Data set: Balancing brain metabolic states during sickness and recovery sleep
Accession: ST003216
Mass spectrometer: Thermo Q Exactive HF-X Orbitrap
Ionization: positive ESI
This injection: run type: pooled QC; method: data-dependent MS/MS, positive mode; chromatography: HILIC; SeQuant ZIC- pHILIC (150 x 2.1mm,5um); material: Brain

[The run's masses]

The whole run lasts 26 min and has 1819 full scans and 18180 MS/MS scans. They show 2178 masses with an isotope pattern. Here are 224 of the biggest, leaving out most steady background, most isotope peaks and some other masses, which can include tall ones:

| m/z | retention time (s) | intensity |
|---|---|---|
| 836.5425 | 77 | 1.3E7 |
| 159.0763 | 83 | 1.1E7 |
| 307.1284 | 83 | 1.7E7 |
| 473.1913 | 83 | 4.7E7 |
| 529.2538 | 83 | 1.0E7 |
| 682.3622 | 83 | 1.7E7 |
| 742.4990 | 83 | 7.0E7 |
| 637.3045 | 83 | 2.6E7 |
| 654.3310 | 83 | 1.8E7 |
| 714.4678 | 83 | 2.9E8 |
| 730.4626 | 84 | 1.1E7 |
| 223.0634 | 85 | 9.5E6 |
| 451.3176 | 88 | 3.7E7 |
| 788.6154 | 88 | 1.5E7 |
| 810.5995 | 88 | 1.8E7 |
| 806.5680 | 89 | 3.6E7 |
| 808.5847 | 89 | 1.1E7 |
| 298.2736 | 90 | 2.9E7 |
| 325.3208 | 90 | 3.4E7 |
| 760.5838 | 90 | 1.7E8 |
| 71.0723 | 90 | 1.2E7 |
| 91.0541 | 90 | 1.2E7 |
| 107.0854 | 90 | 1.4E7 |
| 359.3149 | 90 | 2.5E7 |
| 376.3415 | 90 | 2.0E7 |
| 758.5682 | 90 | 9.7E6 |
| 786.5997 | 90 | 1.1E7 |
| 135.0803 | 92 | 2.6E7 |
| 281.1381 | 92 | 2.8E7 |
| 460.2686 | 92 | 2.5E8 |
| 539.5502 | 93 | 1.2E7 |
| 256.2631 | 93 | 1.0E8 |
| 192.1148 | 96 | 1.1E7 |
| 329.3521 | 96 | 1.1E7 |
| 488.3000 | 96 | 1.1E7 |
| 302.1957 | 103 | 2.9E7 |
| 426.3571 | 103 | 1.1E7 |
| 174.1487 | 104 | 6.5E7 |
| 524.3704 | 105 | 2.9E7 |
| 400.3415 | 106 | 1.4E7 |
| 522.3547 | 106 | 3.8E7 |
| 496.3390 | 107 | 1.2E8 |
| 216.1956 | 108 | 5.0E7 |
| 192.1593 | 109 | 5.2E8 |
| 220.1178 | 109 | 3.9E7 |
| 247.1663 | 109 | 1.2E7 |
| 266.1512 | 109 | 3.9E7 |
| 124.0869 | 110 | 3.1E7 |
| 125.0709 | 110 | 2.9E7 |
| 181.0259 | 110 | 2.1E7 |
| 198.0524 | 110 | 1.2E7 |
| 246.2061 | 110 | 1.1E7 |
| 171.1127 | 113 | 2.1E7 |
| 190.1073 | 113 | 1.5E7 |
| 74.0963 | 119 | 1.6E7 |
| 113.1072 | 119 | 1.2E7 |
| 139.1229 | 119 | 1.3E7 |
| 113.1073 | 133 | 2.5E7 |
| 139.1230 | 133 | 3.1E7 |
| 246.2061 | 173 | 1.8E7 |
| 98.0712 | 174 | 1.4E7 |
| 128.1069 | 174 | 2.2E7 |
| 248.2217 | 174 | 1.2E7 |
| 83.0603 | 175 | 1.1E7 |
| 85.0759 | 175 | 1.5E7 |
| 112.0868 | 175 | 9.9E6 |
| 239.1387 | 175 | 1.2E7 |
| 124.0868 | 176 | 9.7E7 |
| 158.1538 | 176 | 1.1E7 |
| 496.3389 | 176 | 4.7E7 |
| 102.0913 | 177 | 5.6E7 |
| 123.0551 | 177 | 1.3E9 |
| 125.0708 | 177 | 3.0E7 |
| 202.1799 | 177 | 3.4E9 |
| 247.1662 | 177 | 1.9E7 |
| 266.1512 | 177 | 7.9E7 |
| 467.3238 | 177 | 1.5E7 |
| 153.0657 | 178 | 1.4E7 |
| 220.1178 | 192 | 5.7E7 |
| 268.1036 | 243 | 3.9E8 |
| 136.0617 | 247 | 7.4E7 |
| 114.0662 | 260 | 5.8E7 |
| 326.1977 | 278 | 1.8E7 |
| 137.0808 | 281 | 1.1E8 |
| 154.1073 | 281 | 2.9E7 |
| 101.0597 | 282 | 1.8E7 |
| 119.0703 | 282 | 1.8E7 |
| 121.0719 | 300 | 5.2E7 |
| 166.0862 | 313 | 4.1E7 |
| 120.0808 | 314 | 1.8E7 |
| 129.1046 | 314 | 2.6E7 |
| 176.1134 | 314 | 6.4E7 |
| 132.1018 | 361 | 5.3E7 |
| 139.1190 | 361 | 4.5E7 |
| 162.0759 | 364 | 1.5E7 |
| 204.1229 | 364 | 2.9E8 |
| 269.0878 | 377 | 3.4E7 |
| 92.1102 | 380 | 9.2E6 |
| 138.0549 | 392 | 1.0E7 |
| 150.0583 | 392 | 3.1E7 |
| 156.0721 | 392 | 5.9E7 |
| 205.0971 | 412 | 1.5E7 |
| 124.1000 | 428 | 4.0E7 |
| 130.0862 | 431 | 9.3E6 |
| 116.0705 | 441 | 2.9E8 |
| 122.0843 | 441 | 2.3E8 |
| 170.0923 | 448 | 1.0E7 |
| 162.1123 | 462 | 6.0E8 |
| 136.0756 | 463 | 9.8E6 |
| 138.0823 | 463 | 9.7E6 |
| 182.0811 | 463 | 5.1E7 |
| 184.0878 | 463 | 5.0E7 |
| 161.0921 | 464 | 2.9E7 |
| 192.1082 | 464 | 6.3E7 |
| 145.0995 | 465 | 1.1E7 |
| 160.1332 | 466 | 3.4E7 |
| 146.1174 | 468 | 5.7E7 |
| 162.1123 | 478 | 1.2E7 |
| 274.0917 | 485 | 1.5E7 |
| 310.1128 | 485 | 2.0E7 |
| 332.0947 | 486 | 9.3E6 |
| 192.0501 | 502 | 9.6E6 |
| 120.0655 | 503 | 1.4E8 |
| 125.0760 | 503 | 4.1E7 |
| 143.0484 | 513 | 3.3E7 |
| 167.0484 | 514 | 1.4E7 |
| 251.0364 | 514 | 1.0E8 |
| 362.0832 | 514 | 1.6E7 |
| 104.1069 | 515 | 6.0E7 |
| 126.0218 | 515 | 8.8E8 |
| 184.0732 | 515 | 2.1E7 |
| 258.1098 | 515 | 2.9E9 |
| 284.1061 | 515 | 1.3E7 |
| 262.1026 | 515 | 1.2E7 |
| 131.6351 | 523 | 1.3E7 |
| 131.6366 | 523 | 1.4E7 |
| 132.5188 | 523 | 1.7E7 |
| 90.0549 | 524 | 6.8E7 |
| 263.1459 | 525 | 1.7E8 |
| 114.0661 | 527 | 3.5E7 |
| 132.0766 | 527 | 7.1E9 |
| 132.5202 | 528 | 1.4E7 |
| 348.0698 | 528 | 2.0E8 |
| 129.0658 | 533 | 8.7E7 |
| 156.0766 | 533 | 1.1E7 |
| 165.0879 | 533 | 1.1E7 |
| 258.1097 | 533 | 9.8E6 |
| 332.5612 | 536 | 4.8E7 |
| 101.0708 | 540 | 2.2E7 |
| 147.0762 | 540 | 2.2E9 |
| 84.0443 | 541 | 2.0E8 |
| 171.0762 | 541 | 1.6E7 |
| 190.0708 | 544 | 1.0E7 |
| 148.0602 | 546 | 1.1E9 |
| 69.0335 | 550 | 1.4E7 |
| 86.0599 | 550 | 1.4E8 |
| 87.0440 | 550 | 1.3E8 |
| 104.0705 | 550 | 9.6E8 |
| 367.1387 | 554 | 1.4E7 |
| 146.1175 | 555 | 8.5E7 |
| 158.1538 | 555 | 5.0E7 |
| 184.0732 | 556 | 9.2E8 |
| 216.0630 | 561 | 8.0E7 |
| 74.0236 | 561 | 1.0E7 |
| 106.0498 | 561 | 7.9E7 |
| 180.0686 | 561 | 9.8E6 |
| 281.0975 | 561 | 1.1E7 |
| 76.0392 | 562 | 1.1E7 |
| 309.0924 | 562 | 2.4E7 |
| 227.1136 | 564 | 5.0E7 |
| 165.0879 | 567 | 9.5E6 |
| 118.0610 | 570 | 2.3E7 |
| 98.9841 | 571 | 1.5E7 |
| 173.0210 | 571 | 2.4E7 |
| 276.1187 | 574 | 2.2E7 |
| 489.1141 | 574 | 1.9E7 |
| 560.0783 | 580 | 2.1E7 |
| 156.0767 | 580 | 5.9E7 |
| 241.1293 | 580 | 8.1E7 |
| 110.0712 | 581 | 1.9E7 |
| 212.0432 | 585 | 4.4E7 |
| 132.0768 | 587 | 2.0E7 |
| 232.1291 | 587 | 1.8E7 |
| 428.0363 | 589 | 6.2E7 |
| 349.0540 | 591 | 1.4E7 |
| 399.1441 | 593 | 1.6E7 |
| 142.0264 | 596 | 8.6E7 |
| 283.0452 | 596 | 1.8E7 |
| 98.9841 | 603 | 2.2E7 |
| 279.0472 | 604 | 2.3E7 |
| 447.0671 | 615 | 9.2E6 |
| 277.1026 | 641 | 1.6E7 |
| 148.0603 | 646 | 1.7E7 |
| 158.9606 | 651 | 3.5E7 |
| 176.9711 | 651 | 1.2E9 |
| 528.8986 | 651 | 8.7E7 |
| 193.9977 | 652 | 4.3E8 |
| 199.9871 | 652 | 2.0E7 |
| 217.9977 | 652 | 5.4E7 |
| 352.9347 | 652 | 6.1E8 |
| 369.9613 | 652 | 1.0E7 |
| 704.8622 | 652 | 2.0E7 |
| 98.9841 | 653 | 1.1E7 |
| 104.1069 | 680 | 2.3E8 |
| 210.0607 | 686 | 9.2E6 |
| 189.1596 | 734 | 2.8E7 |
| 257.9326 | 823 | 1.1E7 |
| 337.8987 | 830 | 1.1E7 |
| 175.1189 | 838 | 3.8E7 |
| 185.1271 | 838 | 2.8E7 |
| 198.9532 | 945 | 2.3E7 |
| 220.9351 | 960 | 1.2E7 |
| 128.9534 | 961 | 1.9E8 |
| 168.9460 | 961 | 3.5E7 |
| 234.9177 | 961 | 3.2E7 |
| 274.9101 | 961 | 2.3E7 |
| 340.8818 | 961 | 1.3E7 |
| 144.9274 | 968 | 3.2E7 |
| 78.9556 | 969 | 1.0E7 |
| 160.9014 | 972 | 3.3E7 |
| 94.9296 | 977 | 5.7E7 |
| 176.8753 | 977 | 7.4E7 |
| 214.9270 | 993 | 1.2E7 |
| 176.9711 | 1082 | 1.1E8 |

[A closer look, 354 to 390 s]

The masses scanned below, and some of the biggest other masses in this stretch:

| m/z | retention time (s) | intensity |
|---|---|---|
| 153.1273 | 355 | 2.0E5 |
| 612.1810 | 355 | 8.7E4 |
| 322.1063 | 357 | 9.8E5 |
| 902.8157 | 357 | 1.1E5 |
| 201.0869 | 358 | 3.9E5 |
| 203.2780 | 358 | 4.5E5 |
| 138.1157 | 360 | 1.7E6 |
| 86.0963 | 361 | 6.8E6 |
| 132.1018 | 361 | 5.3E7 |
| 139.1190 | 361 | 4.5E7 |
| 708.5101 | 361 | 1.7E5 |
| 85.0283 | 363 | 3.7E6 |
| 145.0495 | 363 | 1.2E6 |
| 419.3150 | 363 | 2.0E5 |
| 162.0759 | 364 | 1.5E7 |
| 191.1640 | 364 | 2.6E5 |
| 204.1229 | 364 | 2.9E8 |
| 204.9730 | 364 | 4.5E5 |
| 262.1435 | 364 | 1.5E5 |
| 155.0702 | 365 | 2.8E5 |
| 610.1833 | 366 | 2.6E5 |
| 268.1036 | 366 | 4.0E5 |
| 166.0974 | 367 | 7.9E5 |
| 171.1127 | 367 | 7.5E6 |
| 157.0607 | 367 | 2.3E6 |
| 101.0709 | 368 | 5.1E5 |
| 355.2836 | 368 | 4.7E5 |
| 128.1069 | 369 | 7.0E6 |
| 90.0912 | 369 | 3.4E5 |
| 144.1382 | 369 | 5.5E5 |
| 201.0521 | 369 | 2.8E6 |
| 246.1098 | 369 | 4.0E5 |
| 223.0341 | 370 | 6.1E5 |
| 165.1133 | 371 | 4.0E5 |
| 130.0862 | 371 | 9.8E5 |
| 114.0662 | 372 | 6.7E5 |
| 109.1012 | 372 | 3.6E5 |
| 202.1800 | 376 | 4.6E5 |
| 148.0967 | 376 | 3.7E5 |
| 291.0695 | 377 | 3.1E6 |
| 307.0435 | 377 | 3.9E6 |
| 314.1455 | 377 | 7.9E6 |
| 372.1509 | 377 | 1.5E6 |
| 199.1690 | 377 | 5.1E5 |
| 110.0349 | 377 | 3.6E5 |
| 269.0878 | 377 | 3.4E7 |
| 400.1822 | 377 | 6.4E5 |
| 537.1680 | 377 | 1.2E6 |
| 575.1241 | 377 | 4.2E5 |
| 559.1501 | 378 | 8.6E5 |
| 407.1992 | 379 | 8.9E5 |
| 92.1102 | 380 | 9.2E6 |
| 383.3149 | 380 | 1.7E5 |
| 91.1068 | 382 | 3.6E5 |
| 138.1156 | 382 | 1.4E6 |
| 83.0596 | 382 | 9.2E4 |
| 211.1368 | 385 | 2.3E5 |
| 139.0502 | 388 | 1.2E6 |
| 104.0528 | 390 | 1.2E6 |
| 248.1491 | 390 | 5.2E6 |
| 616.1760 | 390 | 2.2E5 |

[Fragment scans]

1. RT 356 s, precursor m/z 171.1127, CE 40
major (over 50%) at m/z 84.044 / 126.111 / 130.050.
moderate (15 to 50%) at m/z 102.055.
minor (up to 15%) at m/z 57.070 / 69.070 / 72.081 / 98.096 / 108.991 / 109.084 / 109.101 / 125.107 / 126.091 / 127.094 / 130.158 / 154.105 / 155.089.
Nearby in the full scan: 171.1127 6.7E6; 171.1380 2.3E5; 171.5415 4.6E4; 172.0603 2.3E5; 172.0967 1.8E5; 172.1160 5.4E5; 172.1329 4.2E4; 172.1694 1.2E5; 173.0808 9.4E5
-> Ion formula C8H15N2O2+; adduct and structure open. Much of the strong signal is not assigned to this ion.

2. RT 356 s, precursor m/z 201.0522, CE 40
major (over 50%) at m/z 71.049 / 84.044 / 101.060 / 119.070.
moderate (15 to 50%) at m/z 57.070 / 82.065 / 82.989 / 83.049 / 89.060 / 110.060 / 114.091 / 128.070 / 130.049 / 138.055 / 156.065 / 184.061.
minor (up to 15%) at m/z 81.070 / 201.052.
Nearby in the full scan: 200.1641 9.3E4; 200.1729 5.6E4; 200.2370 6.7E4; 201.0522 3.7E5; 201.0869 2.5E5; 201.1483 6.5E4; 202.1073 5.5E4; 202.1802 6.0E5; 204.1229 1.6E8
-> [M+H]+ of C5H13O6P; best candidate, uncertain: OCC(CO)(CO)COP(O)O.
Candidates for C5H13O6P [M+H]+, with the chance of each:
OCC(CO)(CO)COP(O)O, p=65%
other, p=35%
Fragment ions:
57.070 = C4H9+
71.049 = C4H7O+
82.989 = H4O3P+
83.049 = C5H7O+
89.060 = C4H9O2+
101.060 = C5H9O2+
119.070 = C5H11O3+
201.052 = C5H14O6P+ precursor

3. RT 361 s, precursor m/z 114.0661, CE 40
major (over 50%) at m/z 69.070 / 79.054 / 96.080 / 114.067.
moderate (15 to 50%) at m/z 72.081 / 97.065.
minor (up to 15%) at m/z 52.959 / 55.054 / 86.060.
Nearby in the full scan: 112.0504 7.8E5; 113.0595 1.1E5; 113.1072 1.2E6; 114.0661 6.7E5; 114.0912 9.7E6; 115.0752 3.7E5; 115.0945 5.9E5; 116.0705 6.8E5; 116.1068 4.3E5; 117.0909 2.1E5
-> Tentative composition C4H8N3O+. This spectrum alone may not be enough to confirm it. The spectrum may be mixed.

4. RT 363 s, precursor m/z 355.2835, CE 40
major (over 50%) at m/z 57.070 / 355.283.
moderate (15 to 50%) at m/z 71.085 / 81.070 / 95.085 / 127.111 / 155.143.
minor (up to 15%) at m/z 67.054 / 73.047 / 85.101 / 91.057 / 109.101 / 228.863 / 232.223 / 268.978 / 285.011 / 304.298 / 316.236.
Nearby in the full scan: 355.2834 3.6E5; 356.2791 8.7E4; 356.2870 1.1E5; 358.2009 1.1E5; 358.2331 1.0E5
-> Ion formula C21H39O4+; adduct and structure open. Possibly formed in the source.
Fragment ions:
57.070 = C4H9+
67.054 = C5H7+
71.085 = C5H11+
81.070 = C6H9+
85.101 = C6H13+
95.085 = C7H11+
109.101 = C8H13+
127.111 = C8H15O+
155.143 = C10H19O+
355.283 = C21H39O4+ precursor

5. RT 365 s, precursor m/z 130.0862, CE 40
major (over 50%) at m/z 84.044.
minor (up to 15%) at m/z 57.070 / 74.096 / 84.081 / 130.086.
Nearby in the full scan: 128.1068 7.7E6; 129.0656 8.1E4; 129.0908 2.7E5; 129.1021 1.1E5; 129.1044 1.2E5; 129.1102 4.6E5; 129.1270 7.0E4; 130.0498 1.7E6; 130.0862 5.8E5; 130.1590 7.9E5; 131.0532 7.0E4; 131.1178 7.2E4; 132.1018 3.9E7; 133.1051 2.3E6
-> Ion formula C6H12NO2+; adduct and structure open.
Fragment ions:
57.070 = C4H9+
74.096 = C4H12N+
84.044 = C4H6NO+
84.081 = C5H10N+
130.086 = C6H12NO2+ precursor

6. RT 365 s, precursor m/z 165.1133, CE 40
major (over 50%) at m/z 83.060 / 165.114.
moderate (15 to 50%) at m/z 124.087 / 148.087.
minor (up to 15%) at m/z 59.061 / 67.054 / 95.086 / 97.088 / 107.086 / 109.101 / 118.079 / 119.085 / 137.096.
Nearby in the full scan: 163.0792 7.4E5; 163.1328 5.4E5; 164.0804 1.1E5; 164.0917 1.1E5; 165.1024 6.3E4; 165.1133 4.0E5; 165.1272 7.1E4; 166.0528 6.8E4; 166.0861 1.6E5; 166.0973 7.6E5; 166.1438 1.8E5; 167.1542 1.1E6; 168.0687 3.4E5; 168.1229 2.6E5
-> Ion formula C8H13N4+; adduct and structure open.
Fragment ions:
59.061 = C2H7N2+
67.054 = C5H7+
83.060 = C4H7N2+
124.087 = C6H10N3+
148.087 = C8H10N3+
165.114 = C8H13N4+ precursor

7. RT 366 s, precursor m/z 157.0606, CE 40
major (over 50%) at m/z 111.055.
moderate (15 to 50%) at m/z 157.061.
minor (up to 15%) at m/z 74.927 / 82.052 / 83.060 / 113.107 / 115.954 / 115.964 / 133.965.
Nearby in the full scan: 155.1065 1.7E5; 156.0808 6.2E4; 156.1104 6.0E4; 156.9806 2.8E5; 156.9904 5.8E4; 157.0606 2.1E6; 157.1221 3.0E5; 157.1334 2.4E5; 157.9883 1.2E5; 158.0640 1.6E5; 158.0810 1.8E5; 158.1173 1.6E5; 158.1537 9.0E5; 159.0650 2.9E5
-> Ion C6H9N2O3+, likely [M+H]+ of C6H8N2O3; structure open.
Candidates for C6H8N2O3 [M+H]+, with the chance of each:
O=C(O)C(O)Cc1c[nH]cn1, p=35%
2-(5-hydroxy-3-methylimidazol-4-yl)acetic acid, Cn1cnc(O)c1CC(=O)O, p=4%
2-hydroxy-2-(3-methylimidazol-4-yl)acetic acid, Cn1cncc1C(O)C(=O)O, p=4%
other, p=57%
Fragment ions:
83.060 = C4H7N2+
111.055 = C5H7N2O+
157.061 = C6H9N2O3+ precursor

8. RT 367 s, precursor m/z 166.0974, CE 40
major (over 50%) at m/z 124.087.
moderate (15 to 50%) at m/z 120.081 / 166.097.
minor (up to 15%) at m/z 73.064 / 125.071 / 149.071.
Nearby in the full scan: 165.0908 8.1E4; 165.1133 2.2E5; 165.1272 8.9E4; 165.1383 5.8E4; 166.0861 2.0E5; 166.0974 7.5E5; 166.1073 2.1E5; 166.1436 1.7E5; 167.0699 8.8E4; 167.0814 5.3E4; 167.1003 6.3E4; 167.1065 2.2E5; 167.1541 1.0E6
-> Ion C8H12N3O+, likely [M+H]+ of C8H11N3O; structure open.
Fragment ions:
73.064 = C4H9O+
124.087 = C6H10N3+
125.071 = C6H9N2O+
149.071 = C8H9N2O+
166.097 = C8H12N3O+ precursor

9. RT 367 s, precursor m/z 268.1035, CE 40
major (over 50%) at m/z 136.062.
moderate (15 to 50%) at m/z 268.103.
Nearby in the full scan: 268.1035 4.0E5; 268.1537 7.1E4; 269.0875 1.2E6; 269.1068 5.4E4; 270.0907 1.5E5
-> Likely Adenosine, Nc1ncnc2c1ncn2C1OC(CO)C(O)C1O or a close isomer (C10H13N5O4, [M+H]+).
Candidates for C10H13N5O4 [M+H]+, with the chance of each:
Adenosine, Nc1ncnc2c1ncn2C1OC(CO)C(O)C1O, p=42%
other, p=58%
Fragment ions:
136.062 = C5H6N5+
268.103 = C10H14N5O4+ precursor

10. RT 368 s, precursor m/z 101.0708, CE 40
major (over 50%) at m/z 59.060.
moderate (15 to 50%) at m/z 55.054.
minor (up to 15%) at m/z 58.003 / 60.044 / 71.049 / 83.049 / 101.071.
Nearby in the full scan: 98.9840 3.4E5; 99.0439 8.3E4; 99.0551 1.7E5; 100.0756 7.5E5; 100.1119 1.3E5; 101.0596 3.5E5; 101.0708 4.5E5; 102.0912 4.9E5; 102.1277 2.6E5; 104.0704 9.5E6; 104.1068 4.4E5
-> Ion C4H9N2O+, likely [M+H]+ of C4H8N2O; structure open.
Fragment ions:
59.060 = C2H7N2+
60.044 = C2H6NO+
101.071 = C4H9N2O+ precursor

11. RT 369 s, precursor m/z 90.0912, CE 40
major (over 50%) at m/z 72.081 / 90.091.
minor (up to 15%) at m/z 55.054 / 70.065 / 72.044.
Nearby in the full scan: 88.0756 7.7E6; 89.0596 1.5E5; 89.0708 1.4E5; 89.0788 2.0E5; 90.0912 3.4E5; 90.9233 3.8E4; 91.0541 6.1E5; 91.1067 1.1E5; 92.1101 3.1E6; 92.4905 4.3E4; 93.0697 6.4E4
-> [M+H]+ of C4H11NO; a weak lead is Dimethylethanolamine, CN(C)CCO or something close to it. Class: Organonitrogen compounds.
Candidates for C4H11NO [M+H]+, with the chance of each:
Dimethylethanolamine, CN(C)CCO, p=45%
other, p=55%
Fragment ions:
55.054 = C4H7+
72.081 = C4H10N+
90.091 = C4H12NO+ precursor

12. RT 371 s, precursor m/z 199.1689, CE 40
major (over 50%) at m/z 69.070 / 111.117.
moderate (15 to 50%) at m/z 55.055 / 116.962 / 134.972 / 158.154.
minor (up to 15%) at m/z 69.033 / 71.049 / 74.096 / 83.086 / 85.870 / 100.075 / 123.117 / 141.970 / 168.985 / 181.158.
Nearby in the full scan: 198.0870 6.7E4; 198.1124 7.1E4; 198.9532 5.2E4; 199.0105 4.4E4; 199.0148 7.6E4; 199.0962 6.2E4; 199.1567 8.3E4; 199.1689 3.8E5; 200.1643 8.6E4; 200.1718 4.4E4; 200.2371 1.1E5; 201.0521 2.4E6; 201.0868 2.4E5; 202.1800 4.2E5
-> Ion formula C12H23O2+; adduct and structure open.
Fragment ions:
55.055 = C4H7+
69.033 = C4H5O+
69.070 = C5H9+
71.049 = C4H7O+
83.086 = C6H11+
111.117 = C8H15+
123.117 = C9H15+
181.158 = C12H21O+

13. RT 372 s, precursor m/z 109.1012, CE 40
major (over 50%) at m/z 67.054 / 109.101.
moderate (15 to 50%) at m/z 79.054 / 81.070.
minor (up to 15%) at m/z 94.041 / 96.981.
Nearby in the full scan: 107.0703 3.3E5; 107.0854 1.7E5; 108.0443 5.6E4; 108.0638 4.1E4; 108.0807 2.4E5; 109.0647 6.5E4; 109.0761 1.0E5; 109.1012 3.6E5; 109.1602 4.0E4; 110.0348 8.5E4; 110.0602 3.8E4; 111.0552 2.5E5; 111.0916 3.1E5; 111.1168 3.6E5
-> Ion formula C8H13+; adduct and structure open. Possibly formed in the source.
Fragment ions:
67.054 = C5H7+
79.054 = C6H7+
81.070 = C6H9+
109.101 = C8H13+ precursor

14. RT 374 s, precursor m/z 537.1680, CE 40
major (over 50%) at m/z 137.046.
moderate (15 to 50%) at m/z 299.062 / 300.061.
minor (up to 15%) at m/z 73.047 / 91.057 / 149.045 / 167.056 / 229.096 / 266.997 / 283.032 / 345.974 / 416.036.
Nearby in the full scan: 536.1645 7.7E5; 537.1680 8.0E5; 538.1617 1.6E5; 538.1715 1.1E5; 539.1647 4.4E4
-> Ion formula C20H25N8O10+; adduct and structure open. Class: Purine nucleosides.
Fragment ions:
137.046 = C5H5N4O+
229.096 = C13H13N2O2+
300.061 = C14H10N3O5+

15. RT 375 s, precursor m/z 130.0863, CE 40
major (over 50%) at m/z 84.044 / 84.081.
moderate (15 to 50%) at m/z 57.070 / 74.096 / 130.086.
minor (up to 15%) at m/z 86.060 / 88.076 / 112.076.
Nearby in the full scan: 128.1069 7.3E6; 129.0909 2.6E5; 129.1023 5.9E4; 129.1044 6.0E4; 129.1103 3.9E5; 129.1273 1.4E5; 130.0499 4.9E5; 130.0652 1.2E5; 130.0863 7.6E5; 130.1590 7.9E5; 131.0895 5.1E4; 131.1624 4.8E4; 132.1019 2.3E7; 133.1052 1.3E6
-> Ion C6H12NO2+, likely [M+H]+ of C6H11NO2; structure open. Class: Carboxylic acids and derivatives.
Candidates for C6H11NO2 [M+H]+, with the chance of each:
Pipecolic acid, O=C(O)C1CCCCN1, p=34%
other, p=66%
Fragment ions:
57.070 = C4H9+
74.096 = C4H12N+
84.044 = C4H6NO+
84.081 = C5H10N+
86.060 = C4H8NO+
88.076 = C4H10NO+
112.076 = C6H10NO+
130.086 = C6H12NO2+ precursor

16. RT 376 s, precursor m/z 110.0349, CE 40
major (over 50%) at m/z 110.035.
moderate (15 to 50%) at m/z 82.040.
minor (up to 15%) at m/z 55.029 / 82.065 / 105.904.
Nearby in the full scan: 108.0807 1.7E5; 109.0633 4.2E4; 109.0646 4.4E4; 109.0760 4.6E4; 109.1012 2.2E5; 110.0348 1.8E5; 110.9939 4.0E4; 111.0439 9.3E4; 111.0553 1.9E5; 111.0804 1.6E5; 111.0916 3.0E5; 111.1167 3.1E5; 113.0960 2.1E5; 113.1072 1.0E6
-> Ion C4H4N3O+, likely [M+H]+ of C4H3N3O; structure open.
Fragment ions:
55.029 = C2H3N2+
82.040 = C3H4N3+
110.035 = C4H4N3O+ precursor

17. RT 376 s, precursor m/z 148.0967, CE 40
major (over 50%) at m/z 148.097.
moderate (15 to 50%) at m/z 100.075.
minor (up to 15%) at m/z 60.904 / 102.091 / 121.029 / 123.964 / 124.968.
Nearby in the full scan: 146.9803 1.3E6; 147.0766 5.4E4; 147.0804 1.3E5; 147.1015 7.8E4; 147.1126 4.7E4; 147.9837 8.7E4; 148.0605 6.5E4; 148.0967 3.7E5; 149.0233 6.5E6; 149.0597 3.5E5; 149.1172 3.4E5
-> Ion formula C6H14NO3+; adduct and structure open.
Fragment ions:
100.075 = C5H10NO+
102.091 = C5H12NO+
148.097 = C6H14NO3+ precursor

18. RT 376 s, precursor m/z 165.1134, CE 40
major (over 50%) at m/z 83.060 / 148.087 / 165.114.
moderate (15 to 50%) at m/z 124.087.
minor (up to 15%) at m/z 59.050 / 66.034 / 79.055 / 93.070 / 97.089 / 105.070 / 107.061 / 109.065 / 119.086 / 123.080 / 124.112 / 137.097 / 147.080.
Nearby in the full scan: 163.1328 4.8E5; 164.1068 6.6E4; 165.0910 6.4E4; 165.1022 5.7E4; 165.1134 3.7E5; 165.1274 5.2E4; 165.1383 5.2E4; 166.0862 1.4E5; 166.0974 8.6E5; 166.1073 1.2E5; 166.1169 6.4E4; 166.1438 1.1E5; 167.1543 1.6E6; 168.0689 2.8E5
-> Ion formula C8H13N4+; adduct and structure open.
Fragment ions:
66.034 = C4H4N+
79.055 = C6H7+
83.060 = C4H7N2+
107.061 = C6H7N2+
123.080 = C6H9N3+•
124.087 = C6H10N3+
148.087 = C8H10N3+
165.114 = C8H13N4+ precursor

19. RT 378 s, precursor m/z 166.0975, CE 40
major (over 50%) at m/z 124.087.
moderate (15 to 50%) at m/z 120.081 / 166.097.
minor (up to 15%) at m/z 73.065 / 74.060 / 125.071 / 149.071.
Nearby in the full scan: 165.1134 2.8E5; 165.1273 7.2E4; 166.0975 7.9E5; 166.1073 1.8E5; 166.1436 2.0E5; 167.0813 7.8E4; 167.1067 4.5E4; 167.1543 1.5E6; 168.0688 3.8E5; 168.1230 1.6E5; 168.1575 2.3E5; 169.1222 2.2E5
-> Ion formula C8H12N3O+; adduct and structure open.
Fragment ions:
73.065 = C4H9O+
74.060 = C3H8NO+
124.087 = C6H10N3+
125.071 = C6H9N2O+
149.071 = C8H9N2O+
166.097 = C8H12N3O+ precursor

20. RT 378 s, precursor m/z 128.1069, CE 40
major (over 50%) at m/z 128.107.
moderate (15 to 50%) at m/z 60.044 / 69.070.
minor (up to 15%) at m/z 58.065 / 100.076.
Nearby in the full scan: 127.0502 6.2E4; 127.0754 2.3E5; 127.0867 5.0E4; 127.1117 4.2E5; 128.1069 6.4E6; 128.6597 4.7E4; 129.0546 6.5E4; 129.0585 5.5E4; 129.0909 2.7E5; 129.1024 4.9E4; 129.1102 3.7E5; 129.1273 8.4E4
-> Ion formula C7H14NO+; adduct and structure open.
Fragment ions:
58.065 = C3H8N+
60.044 = C2H6NO+
69.070 = C5H9+
100.076 = C5H10NO+
128.107 = C7H14NO+ precursor

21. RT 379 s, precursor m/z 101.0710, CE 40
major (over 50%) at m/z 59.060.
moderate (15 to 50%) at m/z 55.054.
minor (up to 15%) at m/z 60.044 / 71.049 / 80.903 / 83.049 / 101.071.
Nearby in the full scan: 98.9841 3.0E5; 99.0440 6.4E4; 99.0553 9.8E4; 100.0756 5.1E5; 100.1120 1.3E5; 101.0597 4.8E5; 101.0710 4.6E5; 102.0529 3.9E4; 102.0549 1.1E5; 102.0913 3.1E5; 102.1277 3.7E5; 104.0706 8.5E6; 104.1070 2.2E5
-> Ion C4H9N2O+, likely [M+H]+ of C4H8N2O; structure open.
Fragment ions:
59.060 = C2H7N2+
60.044 = C2H6NO+
101.071 = C4H9N2O+ precursor

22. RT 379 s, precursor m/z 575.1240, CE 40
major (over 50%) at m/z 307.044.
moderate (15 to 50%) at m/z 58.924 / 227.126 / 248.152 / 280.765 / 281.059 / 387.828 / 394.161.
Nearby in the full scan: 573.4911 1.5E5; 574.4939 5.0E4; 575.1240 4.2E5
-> Ion formula C20H24KN8O10+; adduct and structure open. This ion alone may not settle the call.

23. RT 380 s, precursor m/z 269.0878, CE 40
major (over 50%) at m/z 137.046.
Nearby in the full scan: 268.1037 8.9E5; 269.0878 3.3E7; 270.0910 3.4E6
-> Ion formula C10H13N4O5+; adduct and structure open.
Candidates for C10H12N4O5 [M+H]+, with the chance of each:
Inosine, O=c1nc[nH]c2c1ncn2C1OC(CO)C(O)C1O, p=36%
Allopurinol riboside, OCC1OC(n2ncc3c(O)ncnc32)C(O)C1O, p=5%
other, p=59%
Fragment ions:
137.046 = C5H5N4O+

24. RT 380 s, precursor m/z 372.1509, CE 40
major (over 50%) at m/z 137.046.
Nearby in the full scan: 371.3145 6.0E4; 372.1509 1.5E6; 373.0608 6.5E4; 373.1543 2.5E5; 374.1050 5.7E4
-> Tentative composition C14H22N5O7+.
Fragment ions:
137.046 = C5H5N4O+

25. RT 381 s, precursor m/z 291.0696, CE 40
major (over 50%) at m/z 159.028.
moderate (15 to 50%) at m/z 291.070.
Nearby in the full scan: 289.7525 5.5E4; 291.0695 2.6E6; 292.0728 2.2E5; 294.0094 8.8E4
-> Elutes with scan 23, and together they fit one molecule, C10H12N4O5, as [M+H]+ there and [M+Na]+ here. [M+Na]+ of C10H12N4O5; a weak lead is Inosine, O=c1nc[nH]c2c1ncn2C1OC(CO)C(O)C1O or something close to it.
Candidates for C10H12N4O5 [M+Na]+, with the chance of each:
Inosine, O=c1nc[nH]c2c1ncn2C1OC(CO)C(O)C1O, p=41%
other, p=59%
Fragment ions:
159.028 = C5H4N4NaO+
291.070 = C10H12N4NaO5+ precursor

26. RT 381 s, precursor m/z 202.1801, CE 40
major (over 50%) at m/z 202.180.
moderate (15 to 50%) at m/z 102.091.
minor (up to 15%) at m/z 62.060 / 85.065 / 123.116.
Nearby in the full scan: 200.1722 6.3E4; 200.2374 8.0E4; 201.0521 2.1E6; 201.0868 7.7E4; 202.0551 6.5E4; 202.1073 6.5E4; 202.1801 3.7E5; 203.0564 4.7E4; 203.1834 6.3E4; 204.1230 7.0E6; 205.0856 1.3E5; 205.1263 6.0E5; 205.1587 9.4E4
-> [M+H]+ of C11H23NO2; best candidate, uncertain: 4-Hydroxy-1-(2-hydroxyethyl)-2,2,6,6-tetramethylpiperidine, CC1(C)CC(O)CC(C)(C)N1CCO.
Candidates for C11H23NO2 [M+H]+, with the chance of each:
4-Hydroxy-1-(2-hydroxyethyl)-2,2,6,6-tetramethylpiperidine, CC1(C)CC(O)CC(C)(C)N1CCO, p=64%
1-(2-hydroxyethyl)-2,2,5,6-tetramethylpiperidin-4-ol, CC1C(O)CC(C)(C)N(CCO)C1C, p=4%
1-(2-hydroxyethyl)-2,2,5,5-tetramethylpiperidin-4-ol, CC1(C)CN(CCO)C(C)(C)CC1O, p=4%
other, p=28%
Fragment ions:
62.060 = C2H8NO+
85.065 = C5H9O+
102.091 = C5H12NO+
123.116 = C9H15+
202.180 = C11H24NO2+ precursor

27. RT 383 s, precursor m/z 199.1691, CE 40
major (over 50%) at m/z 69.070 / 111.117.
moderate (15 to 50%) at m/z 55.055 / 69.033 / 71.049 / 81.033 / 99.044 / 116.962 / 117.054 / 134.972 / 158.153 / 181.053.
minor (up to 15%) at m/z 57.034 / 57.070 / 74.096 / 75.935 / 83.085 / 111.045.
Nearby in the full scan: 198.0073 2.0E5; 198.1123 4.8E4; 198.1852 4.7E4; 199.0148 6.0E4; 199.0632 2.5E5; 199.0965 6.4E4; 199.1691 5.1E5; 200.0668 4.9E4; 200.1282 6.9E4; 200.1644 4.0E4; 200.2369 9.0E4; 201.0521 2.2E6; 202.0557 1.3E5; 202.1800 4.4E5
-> Ion C12H23O2+, likely [M+H]+ of C12H22O2; structure open.
Fragment ions:
55.055 = C4H7+
57.034 = C3H5O+
57.070 = C4H9+
69.033 = C4H5O+
69.070 = C5H9+
71.049 = C4H7O+
81.033 = C5H5O+
83.085 = C6H11+
99.044 = C5H7O2+
111.117 = C8H15+

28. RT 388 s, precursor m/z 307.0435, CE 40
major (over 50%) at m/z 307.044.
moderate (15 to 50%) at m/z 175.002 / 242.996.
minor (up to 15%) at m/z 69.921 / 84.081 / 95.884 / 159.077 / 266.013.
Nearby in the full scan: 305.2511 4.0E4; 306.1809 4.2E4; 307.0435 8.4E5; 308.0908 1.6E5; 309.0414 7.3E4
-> Elutes with scan 25, and together they fit one molecule, C10H12N4O5, as [M+Na]+ there and [M+K]+ here. The ion is then C10H12KN4O5+.

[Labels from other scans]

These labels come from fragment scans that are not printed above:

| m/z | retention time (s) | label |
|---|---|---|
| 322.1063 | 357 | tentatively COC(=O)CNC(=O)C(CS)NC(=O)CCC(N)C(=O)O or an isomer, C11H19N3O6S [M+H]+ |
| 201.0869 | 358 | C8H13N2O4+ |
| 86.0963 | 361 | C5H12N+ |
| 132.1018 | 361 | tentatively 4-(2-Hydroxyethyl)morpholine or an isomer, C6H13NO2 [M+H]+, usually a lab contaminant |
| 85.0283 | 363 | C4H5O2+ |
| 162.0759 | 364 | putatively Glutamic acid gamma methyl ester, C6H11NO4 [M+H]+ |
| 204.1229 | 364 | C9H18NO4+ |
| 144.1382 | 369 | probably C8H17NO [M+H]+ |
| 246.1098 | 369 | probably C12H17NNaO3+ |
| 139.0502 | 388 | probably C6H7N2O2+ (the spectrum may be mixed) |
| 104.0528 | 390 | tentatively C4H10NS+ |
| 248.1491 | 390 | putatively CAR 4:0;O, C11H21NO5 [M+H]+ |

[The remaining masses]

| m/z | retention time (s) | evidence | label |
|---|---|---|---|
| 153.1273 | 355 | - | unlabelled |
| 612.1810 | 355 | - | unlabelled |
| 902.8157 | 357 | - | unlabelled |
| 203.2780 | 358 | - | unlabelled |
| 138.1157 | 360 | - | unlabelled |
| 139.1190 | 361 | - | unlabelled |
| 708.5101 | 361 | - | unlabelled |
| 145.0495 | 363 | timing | probably [M+H-NH3]+ of the molecule that gives 162.0759 (putatively Glutamic acid gamma methyl ester) |
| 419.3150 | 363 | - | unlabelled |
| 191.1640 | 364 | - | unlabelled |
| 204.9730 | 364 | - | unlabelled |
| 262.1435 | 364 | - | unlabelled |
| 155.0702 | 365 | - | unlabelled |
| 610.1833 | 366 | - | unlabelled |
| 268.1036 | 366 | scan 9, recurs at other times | likely Adenosine or an isomer, C10H13N5O4 [M+H]+ (perhaps background, or a peak's tail) |
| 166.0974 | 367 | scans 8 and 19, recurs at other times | probably C8H11N3O [M+H]+ (perhaps background, or a peak's tail) |
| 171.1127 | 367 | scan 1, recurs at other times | probably C8H15N2O2+ (the spectrum may be mixed) (perhaps background, or a peak's tail) |
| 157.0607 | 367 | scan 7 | probably C6H8N2O3 [M+H]+ |
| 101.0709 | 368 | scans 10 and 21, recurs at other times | probably C4H8N2O [M+H]+ (perhaps background, or a peak's tail) |
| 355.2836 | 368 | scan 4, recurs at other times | C21H39O4+ (perhaps background, or a peak's tail) |
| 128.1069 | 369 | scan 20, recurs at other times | C7H14NO+ (perhaps background, or a peak's tail) |
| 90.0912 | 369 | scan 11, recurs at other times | tentatively Dimethylethanolamine or an isomer, C4H11NO [M+H]+ (perhaps background, or a peak's tail) |
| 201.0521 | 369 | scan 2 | tentatively OCC(CO)(CO)COP(O)O, C5H13O6P [M+H]+, usually a lab contaminant |
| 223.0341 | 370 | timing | probably [M+Na]+ of the molecule that gives 201.0521 (tentatively OCC(CO)(CO)COP(O)O), usually a lab contaminant |
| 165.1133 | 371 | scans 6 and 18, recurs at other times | C8H13N4+ (perhaps background, or a peak's tail) |
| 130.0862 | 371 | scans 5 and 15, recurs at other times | probably C6H11NO2 [M+H]+ (perhaps background, or a peak's tail) |
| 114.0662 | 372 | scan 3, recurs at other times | tentatively C4H8N3O+ (the spectrum may be mixed) (perhaps background, or a peak's tail) |
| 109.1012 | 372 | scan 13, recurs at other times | C8H13+ (perhaps background, or a peak's tail) |
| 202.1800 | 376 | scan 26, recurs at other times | tentatively 4-Hydroxy-1-(2-hydroxyethyl)-2,2,6,6-tetramethylpiperidine, C11H23NO2 [M+H]+, usually a lab contaminant (perhaps background, or a peak's tail) |
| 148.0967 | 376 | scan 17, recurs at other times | C6H14NO3+ (perhaps background, or a peak's tail) |
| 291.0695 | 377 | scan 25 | tentatively Inosine or an isomer, C10H12N4O5 [M+Na]+ |
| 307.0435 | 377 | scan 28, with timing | probably [M+K]+ of the molecule that gives 291.0695 (tentatively Inosine or an isomer) |
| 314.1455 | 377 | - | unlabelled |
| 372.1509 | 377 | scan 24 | tentatively C14H22N5O7+ |
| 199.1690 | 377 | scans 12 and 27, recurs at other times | probably C12H22O2 [M+H]+ (perhaps background, or a peak's tail) |
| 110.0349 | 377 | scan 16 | probably C4H3N3O [M+H]+ |
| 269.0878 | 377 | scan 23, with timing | probably [M+H]+ of the molecule that gives 291.0695 (tentatively Inosine or an isomer) |
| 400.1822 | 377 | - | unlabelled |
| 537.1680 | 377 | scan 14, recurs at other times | C20H25N8O10+ (perhaps background, or a peak's tail) |
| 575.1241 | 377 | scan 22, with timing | probably [2M+K]+ of the molecule that gives 291.0695 (tentatively Inosine or an isomer) |
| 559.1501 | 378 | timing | probably [2M+Na]+ of the molecule that gives 291.0695 (tentatively Inosine or an isomer) |
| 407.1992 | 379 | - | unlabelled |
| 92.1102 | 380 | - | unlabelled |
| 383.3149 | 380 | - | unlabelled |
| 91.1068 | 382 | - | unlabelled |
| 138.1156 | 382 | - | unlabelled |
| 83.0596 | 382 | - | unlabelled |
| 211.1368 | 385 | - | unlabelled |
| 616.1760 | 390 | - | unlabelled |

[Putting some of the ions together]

- At 364 s, 2 masses probably come from one molecule, putatively Glutamic acid gamma methyl ester (C6H11NO4): 162.0759 [M+H]+ and 145.0495 [M+H-NH3]+.
- At 369 s, 2 masses probably come from one molecule, tentatively OCC(CO)(CO)COP(O)O (C5H13O6P), usually a lab contaminant: 201.0521 [M+H]+ and 223.0341 [M+Na]+.
- At 377 s, 5 masses probably come from one molecule, tentatively Inosine or an isomer (C10H12N4O5): 291.0695 [M+Na]+, 269.0878 [M+H]+, 307.0435 [M+K]+, 559.1501 [2M+Na]+ and 575.1241 [2M+K]+.